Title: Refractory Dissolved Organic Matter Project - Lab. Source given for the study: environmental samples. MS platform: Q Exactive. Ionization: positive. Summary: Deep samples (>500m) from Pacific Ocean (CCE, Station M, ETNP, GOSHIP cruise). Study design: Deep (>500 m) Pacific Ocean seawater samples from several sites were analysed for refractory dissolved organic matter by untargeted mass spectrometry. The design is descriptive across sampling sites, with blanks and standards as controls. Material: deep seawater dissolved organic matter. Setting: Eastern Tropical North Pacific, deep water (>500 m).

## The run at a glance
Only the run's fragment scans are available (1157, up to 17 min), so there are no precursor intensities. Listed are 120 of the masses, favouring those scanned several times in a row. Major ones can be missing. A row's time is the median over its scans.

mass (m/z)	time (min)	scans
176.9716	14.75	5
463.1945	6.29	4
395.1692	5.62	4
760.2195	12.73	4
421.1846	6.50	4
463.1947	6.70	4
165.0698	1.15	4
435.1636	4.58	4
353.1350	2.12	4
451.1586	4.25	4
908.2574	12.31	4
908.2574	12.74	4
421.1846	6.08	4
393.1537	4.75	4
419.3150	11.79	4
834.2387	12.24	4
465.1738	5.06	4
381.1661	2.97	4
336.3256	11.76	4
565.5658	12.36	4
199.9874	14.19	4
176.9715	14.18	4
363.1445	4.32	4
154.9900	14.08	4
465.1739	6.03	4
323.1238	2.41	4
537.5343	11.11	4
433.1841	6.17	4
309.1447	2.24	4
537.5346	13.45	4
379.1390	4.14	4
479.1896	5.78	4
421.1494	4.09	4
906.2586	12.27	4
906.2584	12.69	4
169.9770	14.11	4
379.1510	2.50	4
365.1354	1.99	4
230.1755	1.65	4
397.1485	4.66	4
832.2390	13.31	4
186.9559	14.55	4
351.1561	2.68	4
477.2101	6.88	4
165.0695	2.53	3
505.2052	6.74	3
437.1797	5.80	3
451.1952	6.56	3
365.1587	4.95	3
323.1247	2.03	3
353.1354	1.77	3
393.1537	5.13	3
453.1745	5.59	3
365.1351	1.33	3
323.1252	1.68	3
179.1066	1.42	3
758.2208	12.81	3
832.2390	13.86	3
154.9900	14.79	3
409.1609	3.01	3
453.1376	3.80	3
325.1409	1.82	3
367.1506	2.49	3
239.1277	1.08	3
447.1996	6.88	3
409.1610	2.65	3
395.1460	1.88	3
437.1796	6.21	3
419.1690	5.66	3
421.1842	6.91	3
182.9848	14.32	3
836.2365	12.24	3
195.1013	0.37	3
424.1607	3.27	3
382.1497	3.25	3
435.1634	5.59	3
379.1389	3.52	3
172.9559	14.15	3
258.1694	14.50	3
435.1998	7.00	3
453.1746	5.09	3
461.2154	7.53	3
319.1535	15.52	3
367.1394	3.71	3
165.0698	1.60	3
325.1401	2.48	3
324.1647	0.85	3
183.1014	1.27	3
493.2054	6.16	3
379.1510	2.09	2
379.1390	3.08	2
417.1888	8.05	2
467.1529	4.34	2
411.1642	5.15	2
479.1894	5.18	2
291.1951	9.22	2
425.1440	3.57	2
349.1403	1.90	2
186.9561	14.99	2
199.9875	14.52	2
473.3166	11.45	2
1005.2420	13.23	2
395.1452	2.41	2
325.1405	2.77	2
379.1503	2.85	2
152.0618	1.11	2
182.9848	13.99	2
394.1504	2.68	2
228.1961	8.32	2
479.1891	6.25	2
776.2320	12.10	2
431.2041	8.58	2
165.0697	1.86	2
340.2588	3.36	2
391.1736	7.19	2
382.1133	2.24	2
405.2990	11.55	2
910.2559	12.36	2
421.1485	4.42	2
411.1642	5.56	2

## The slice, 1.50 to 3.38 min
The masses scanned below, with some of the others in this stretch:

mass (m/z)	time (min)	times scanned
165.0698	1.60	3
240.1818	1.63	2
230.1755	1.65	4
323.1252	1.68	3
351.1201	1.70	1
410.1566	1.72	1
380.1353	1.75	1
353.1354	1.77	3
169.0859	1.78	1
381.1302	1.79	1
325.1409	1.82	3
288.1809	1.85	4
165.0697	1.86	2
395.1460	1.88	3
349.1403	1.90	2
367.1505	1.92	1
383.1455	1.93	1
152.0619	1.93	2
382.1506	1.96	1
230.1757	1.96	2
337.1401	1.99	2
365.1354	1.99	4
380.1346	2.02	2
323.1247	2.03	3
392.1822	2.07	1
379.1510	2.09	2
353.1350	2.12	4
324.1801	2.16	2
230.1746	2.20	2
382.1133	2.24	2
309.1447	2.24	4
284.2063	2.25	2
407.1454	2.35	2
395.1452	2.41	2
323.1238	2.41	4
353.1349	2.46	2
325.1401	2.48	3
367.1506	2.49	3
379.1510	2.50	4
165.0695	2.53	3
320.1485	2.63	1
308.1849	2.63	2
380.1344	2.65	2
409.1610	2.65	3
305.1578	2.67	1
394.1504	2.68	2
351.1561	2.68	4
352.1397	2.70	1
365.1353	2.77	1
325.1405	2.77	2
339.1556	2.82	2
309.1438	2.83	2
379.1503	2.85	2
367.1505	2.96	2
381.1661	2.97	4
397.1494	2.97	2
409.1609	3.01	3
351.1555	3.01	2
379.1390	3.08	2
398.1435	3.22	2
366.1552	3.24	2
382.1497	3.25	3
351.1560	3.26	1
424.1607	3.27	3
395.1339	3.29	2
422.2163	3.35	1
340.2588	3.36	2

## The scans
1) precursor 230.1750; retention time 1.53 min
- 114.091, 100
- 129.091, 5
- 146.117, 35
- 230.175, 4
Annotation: Likely formula C12H23NO3 ([M+H]+, ion C12H24NO3+). Confidence 0.95. Likely class: Fatty Acyls.
Fragment ions:
- 114.091: C6H12NO+ (C6H12O2 lost)
- 129.091: C7H13O2+ (C5H11NO lost)
- 146.117: C7H16NO2+ (C5H8O lost)
- 230.175: precursor
Candidates for C12H23NO3 [M+H]+, with the chance of each:
- methyl 6-(pentanoylamino)hexanoate, CCCCC(=O)NCCCCCC(=O)OC: 20%
- 6-(hexanoylamino)hexanoic acid, CCCCCC(=O)NCCCCCC(=O)O: 10%
- methyl 6-(3-methylbutanoylamino)hexanoate, COC(=O)CCCCCNC(=O)CC(C)C: 9%
- something else: 61%

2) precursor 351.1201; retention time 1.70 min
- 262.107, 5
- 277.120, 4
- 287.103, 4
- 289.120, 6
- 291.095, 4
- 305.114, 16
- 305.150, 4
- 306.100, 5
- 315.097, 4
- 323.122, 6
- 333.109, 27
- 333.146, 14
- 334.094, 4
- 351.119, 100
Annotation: Losses from the precursor: H2O to 333.109, 2 H2O to 315.097, CH2O2 to 305.114, CH2O2 + H2O to 287.103.

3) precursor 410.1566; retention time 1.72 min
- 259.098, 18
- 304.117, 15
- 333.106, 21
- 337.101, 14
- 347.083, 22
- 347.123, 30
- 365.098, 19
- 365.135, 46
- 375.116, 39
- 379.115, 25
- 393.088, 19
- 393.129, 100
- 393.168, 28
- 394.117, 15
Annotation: Losses from the precursor: NH3 to 393.129, CH3NO to 365.135, C2H7N to 365.098.

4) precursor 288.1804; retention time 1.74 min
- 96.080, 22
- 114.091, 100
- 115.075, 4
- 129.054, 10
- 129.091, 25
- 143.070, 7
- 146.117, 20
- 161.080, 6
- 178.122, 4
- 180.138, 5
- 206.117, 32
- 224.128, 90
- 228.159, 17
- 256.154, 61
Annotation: Likely formula C14H25NO5 ([M+H]+, ion C14H26NO5+). Confidence 1.00. Likely class: Fatty Acyls.
Fragment ions:
- 96.080: C6H10N+ (C8H16O5 lost)
- 114.091: C6H12NO+ (C8H14O4 lost)
- 129.054: C6H9O3+ (C8H17NO2 lost)
- 129.091: C7H13O2+ (C7H13NO3 lost)
- 143.070: C7H11O3+ (C7H15NO2 lost)
- 146.117: C7H16NO2+ (C7H10O3 lost)
- 161.080: C7H13O4+ (C7H13NO lost)
- 180.138: C11H18NO+ (C3H8O4 lost)
- 206.117: C12H16NO2+
- 224.128: C12H18NO3+
- 228.159: C12H22NO3+ (C2H4O2 lost)
- 256.154: C13H22NO4+ (CH4O lost)
Candidates for C14H25NO5 [M+H]+, with the chance of each:
- COC(=O)CCCCCNC(=O)CCCCCC(=O)O (in silico): 10%
- COC(=O)CCCCCNC(=O)CCCCC(=O)OC (in silico): 5%
- something else: 85%

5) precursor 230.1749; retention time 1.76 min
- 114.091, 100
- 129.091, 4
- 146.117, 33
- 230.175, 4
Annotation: Likely formula C12H23NO3 ([M+H]+, ion C12H24NO3+). Confidence 0.95. Likely class: Fatty Acyls.
Fragment ions:
- 114.091: C6H12NO+ (C6H12O2 lost)
- 129.091: C7H13O2+ (C5H11NO lost)
- 146.117: C7H16NO2+ (C5H8O lost)
- 230.175: precursor
Candidates for C12H23NO3 [M+H]+, with the chance of each:
- methyl 6-(pentanoylamino)hexanoate, CCCCC(=O)NCCCCCC(=O)OC: 20%
- 6-(hexanoylamino)hexanoic acid, CCCCCC(=O)NCCCCCC(=O)O: 10%
- methyl 6-(3-methylbutanoylamino)hexanoate, COC(=O)CCCCCNC(=O)CC(C)C: 9%
- something else: 61%

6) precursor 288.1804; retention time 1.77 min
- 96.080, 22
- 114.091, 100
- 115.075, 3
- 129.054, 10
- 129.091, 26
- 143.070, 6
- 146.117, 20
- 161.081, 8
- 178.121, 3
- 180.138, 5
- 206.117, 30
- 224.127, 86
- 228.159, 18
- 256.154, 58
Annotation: Likely formula C14H25NO5 ([M+H]+, ion C14H26NO5+). Confidence 1.00. Likely class: Fatty Acyls.
Fragment ions:
- 96.080: C6H10N+ (C8H16O5 lost)
- 114.091: C6H12NO+ (C8H14O4 lost)
- 129.054: C6H9O3+ (C8H17NO2 lost)
- 129.091: C7H13O2+ (C7H13NO3 lost)
- 143.070: C7H11O3+ (C7H15NO2 lost)
- 146.117: C7H16NO2+ (C7H10O3 lost)
- 161.081: C7H13O4+ (C7H13NO lost)
- 180.138: C11H18NO+ (C3H8O4 lost)
- 206.117: C12H16NO2+
- 224.127: C12H18NO3+
- 228.159: C12H22NO3+ (C2H4O2 lost)
- 256.154: C13H22NO4+ (CH4O lost)
Candidates for C14H25NO5 [M+H]+, with the chance of each:
- COC(=O)CCCCCNC(=O)CCCCCC(=O)O (in silico): 10%
- COC(=O)CCCCCNC(=O)CCCCC(=O)OC (in silico): 5%
- something else: 85%

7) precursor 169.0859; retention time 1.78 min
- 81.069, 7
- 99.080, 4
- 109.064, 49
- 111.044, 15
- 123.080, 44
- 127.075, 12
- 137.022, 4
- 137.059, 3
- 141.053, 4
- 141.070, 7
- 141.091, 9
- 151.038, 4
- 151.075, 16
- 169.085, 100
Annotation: Likely formula C9H12O3 ([M+H]+, ion C9H13O3+). Confidence 0.84.
Fragment ions:
- 81.069: C6H9+ (C3H4O3 lost)
- 99.080: C6H11O+ (C3H2O2 lost)
- 109.064: C7H9O+ (C2H4O2 lost)
- 111.044: C6H7O2+ (C3H6O lost)
- 123.080: C8H11O+ (CH2O2 lost)
- 127.075: C7H11O2+ (C2H2O lost)
- 137.059: C8H9O2+ (CH4O lost)
- 141.053: C7H9O3+ (C2H4 lost)
- 141.091: C8H13O2+ (CO lost)
- 151.075: C9H11O2+ (H2O lost)
- 169.085: precursor
Candidates for C9H12O3 [M+H]+, with the chance of each:
- 3-methyl-2-(3-oxobutyl)-2H-furan-5-one, CC(=O)CCC1OC(=O)C=C1C: 11%
- 3,5-dimethyl-5-(2-oxopropyl)furan-2-one, CC(=O)CC1(C)C=C(C)C(=O)O1: 4%
- 8-oxaspiro[4.5]decane-7,9-dione, O=C1CC2(CCCC2)CC(=O)O1: 3%
- something else: 82%

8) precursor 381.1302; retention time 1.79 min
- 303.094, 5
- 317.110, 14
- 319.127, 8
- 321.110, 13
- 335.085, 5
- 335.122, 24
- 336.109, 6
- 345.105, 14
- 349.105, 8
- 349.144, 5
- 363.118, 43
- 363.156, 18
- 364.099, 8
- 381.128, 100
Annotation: Reads as metal adduct ion. Confidence 0.64.

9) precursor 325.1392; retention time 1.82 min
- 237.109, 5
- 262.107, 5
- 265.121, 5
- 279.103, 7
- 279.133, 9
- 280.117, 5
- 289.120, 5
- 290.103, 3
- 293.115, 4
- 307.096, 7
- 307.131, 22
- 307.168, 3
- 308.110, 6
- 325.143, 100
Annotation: Losses from the precursor: CH3NO to 280.117, CH2O2 to 279.133.

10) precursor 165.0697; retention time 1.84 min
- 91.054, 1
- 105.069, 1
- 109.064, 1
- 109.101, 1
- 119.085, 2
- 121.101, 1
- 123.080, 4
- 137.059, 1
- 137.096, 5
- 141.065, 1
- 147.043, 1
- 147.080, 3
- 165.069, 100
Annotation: Not annotated.

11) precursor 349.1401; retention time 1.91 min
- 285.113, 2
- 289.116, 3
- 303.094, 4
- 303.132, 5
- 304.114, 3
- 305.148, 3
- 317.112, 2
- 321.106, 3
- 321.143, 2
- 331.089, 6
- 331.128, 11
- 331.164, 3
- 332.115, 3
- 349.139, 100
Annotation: Losses from the precursor: H2O to 331.128, CO to 321.143.

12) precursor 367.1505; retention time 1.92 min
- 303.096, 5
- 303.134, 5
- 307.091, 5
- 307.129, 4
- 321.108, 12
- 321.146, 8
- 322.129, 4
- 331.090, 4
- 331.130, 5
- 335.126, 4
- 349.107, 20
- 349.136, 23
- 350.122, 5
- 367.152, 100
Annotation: Losses from the precursor: NH3 to 350.122, 2 H2O to 331.130, CH2O2 to 321.146, C2H6O to 321.108.

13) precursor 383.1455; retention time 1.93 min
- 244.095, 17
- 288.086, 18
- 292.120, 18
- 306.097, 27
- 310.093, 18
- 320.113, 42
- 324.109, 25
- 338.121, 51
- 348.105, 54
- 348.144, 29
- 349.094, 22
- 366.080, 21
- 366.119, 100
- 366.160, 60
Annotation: Unknown.

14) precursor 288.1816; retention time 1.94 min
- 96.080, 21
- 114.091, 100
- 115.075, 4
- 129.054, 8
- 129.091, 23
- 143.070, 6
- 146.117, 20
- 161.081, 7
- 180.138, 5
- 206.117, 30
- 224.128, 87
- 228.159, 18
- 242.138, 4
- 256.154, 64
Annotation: Likely formula C14H25NO5 ([M+H]+, ion C14H26NO5+). Confidence 1.00. Likely class: Fatty Acyls.
Fragment ions:
- 96.080: C6H10N+ (C8H16O5 lost)
- 114.091: C6H12NO+ (C8H14O4 lost)
- 115.075: C6H11O2+ (C8H15NO3 lost)
- 129.054: C6H9O3+ (C8H17NO2 lost)
- 129.091: C7H13O2+ (C7H13NO3 lost)
- 143.070: C7H11O3+ (C7H15NO2 lost)
- 146.117: C7H16NO2+ (C7H10O3 lost)
- 161.081: C7H13O4+ (C7H13NO lost)
- 180.138: C11H18NO+ (C3H8O4 lost)
- 206.117: C12H16NO2+
- 224.128: C12H18NO3+
- 228.159: C12H22NO3+ (C2H4O2 lost)
- 256.154: C13H22NO4+ (CH4O lost)
Candidates for C14H25NO5 [M+H]+, with the chance of each:
- COC(=O)CCCCCNC(=O)CCCCCC(=O)O (in silico): 10%
- COC(=O)CCCCCNC(=O)CCCCC(=O)OC (in silico): 5%
- something else: 85%

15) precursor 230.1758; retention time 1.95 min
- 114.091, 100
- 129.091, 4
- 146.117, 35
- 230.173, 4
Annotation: Likely formula C12H23NO3 ([M+H]+, ion C12H24NO3+). Confidence 0.95. Likely class: Fatty Acyls.
Fragment ions:
- 114.091: C6H12NO+ (C6H12O2 lost)
- 129.091: C7H13O2+ (C5H11NO lost)
- 146.117: C7H16NO2+ (C5H8O lost)
- 230.173: precursor
Candidates for C12H23NO3 [M+H]+, with the chance of each:
- methyl 6-(pentanoylamino)hexanoate, CCCCC(=O)NCCCCCC(=O)OC: 20%
- 6-(hexanoylamino)hexanoic acid, CCCCCC(=O)NCCCCCC(=O)O: 10%
- methyl 6-(3-methylbutanoylamino)hexanoate, COC(=O)CCCCCNC(=O)CC(C)C: 9%
- something else: 61%

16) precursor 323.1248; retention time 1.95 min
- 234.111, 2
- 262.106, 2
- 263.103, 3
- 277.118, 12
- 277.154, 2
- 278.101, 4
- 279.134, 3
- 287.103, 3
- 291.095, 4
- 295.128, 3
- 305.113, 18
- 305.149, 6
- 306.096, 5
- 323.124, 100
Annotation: Ion formula C15H19N2O6+; adduct and structure open. Confidence 0.99.
Fragment ions:
- 234.111: C13H16NO3+ (C2H3NO3 lost)
- 262.106: C14H16NO4+ (CH3NO2 lost)
- 277.118: C14H17N2O4+ (CH2O2 lost)
- 278.101: C14H16NO5+ (CH3NO lost)
- 279.134: C14H19N2O4+ (CO2 lost)
- 291.095: C14H15N2O5+ (CH4O lost)
- 295.128: C14H19N2O5+ (CO lost)
- 305.113: C15H17N2O5+ (H2O lost)
- 306.096: C15H16NO6+ (NH3 lost)
- 323.124: precursor

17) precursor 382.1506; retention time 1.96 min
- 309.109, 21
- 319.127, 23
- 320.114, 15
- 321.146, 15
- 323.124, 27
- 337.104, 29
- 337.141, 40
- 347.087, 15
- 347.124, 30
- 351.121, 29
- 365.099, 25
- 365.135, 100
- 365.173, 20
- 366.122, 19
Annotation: Reads as metal adduct ion. Confidence 0.73.

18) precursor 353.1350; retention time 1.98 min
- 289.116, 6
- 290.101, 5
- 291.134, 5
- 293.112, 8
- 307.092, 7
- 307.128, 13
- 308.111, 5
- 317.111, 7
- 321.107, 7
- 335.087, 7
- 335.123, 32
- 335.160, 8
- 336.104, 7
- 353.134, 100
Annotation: Ranked ion formulas (unconfirmed): C16H21N2O7+, score 0.48. Losses from the precursor: H2O to 335.123, CH4O to 321.107, CH2O2 to 307.128, C2H6O to 307.092.

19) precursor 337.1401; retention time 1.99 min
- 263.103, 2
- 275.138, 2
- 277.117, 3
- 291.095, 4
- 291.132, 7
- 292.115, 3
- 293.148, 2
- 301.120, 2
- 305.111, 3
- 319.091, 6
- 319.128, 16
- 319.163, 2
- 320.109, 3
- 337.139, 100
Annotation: Ion formula probably C16H21N2O6+. Confidence 0.85.
Fragment ions:
- 275.138: C15H19N2O3+ (CH2O3 lost)
- 277.117: C14H17N2O4+ (C2H4O2 lost)
- 291.132: C15H19N2O4+ (CH2O2 lost)
- 293.148: C15H21N2O4+ (CO2 lost)
- 305.111: C15H17N2O5+ (CH4O lost)
- 319.128: C16H19N2O5+ (H2O lost)
- 337.139: precursor

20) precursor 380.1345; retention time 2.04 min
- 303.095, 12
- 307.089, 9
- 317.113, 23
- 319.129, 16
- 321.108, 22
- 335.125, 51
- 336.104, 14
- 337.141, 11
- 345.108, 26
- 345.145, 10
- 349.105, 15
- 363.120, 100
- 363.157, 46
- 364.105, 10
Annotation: Reads as metal adduct ion. Confidence 0.60.

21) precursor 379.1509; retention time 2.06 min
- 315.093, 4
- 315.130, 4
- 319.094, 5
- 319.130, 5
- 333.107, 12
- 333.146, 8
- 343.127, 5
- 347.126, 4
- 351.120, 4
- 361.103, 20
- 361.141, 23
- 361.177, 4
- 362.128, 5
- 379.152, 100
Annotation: Losses from the precursor: H2O to 361.141, CH2O2 to 333.146, C2H6O to 333.107, C2H4O2 to 319.130.

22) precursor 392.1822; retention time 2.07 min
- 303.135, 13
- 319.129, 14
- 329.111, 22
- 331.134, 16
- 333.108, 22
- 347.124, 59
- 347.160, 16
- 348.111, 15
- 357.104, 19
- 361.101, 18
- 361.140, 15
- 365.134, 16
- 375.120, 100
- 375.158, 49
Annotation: Losses from the precursor: CH5N to 361.140, CH3NO to 347.160, C2H7N to 347.124, C3H9N to 333.108.

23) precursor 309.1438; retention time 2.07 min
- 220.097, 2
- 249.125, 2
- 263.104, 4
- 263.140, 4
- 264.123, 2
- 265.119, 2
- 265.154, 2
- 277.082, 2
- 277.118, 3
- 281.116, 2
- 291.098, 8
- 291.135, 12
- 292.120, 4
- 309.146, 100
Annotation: Losses from the precursor: CO2 to 265.154, CH3NO to 264.123.

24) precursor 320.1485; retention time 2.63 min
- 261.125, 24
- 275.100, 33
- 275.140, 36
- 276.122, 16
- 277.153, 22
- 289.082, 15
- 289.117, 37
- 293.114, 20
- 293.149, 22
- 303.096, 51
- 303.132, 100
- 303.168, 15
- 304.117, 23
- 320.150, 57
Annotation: Ion formula C17H22NO5+; adduct and structure open. A better scan would help confirm this.

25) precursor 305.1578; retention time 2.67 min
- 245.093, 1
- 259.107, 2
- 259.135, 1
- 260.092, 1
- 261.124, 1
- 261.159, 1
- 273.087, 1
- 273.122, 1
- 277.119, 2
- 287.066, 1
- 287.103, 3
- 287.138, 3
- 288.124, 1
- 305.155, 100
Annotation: Ion formula C12H26NaO7+; adduct and structure open. Another ion of the same compound would help confirm this.

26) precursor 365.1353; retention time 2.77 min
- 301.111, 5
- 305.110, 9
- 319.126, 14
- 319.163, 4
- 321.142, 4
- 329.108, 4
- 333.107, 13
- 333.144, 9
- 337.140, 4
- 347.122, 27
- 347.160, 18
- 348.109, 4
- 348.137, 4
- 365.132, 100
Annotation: Losses from the precursor: CO to 337.140.

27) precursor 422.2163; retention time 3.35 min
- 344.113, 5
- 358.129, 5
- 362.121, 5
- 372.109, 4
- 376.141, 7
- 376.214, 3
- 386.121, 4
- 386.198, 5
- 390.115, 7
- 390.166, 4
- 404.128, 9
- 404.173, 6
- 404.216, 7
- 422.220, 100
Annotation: No confident match or formula.

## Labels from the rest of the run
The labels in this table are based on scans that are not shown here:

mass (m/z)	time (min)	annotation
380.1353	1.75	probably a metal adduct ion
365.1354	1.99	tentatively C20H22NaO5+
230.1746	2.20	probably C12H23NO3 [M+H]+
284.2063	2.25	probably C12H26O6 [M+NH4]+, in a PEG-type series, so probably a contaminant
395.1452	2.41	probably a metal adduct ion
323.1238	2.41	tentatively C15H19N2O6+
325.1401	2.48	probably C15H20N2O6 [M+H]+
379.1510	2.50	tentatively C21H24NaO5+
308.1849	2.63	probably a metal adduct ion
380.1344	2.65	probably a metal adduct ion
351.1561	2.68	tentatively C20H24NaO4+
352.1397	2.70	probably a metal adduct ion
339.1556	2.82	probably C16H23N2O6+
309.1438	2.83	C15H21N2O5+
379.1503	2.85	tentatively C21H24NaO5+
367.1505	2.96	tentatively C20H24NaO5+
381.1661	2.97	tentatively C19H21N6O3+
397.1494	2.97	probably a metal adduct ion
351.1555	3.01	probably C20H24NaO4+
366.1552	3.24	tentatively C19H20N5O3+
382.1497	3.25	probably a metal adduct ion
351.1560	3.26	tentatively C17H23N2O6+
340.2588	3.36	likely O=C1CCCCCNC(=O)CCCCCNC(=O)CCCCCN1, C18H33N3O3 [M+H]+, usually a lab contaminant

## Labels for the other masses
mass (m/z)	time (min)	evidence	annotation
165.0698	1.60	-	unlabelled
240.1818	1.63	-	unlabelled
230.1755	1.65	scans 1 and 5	probably C12H23NO3 [M+H]+
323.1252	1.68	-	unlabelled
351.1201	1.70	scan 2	unlabelled
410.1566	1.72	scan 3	unlabelled
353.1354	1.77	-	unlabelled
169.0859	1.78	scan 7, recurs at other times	probably C9H12O3 [M+H]+ (perhaps background, or a peak's tail)
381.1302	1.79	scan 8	probably a metal adduct ion
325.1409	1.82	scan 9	unlabelled
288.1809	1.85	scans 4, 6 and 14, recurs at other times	probably C14H25NO5 [M+H]+ (perhaps background, or a peak's tail)
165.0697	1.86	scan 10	unlabelled
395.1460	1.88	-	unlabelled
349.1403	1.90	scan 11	unlabelled
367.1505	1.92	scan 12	unlabelled
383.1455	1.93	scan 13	unlabelled
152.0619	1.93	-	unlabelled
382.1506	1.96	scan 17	probably a metal adduct ion
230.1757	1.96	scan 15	probably C12H23NO3 [M+H]+
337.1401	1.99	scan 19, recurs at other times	tentatively C16H21N2O6+ (perhaps background, or a peak's tail)
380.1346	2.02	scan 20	probably a metal adduct ion
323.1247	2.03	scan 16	C15H19N2O6+
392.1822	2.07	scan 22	unlabelled
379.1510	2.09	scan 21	unlabelled
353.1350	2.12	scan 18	unlabelled
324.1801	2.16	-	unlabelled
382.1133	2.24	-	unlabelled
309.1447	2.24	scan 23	unlabelled
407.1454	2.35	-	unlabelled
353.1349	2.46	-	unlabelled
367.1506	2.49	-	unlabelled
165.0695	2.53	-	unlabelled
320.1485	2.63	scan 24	probably C17H22NO5+
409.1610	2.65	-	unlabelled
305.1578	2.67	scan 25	probably C12H26NaO7+
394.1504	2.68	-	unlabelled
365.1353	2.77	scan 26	unlabelled
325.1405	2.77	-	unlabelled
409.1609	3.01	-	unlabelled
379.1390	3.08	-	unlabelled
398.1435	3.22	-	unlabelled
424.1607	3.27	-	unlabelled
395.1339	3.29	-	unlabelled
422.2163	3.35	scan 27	unlabelled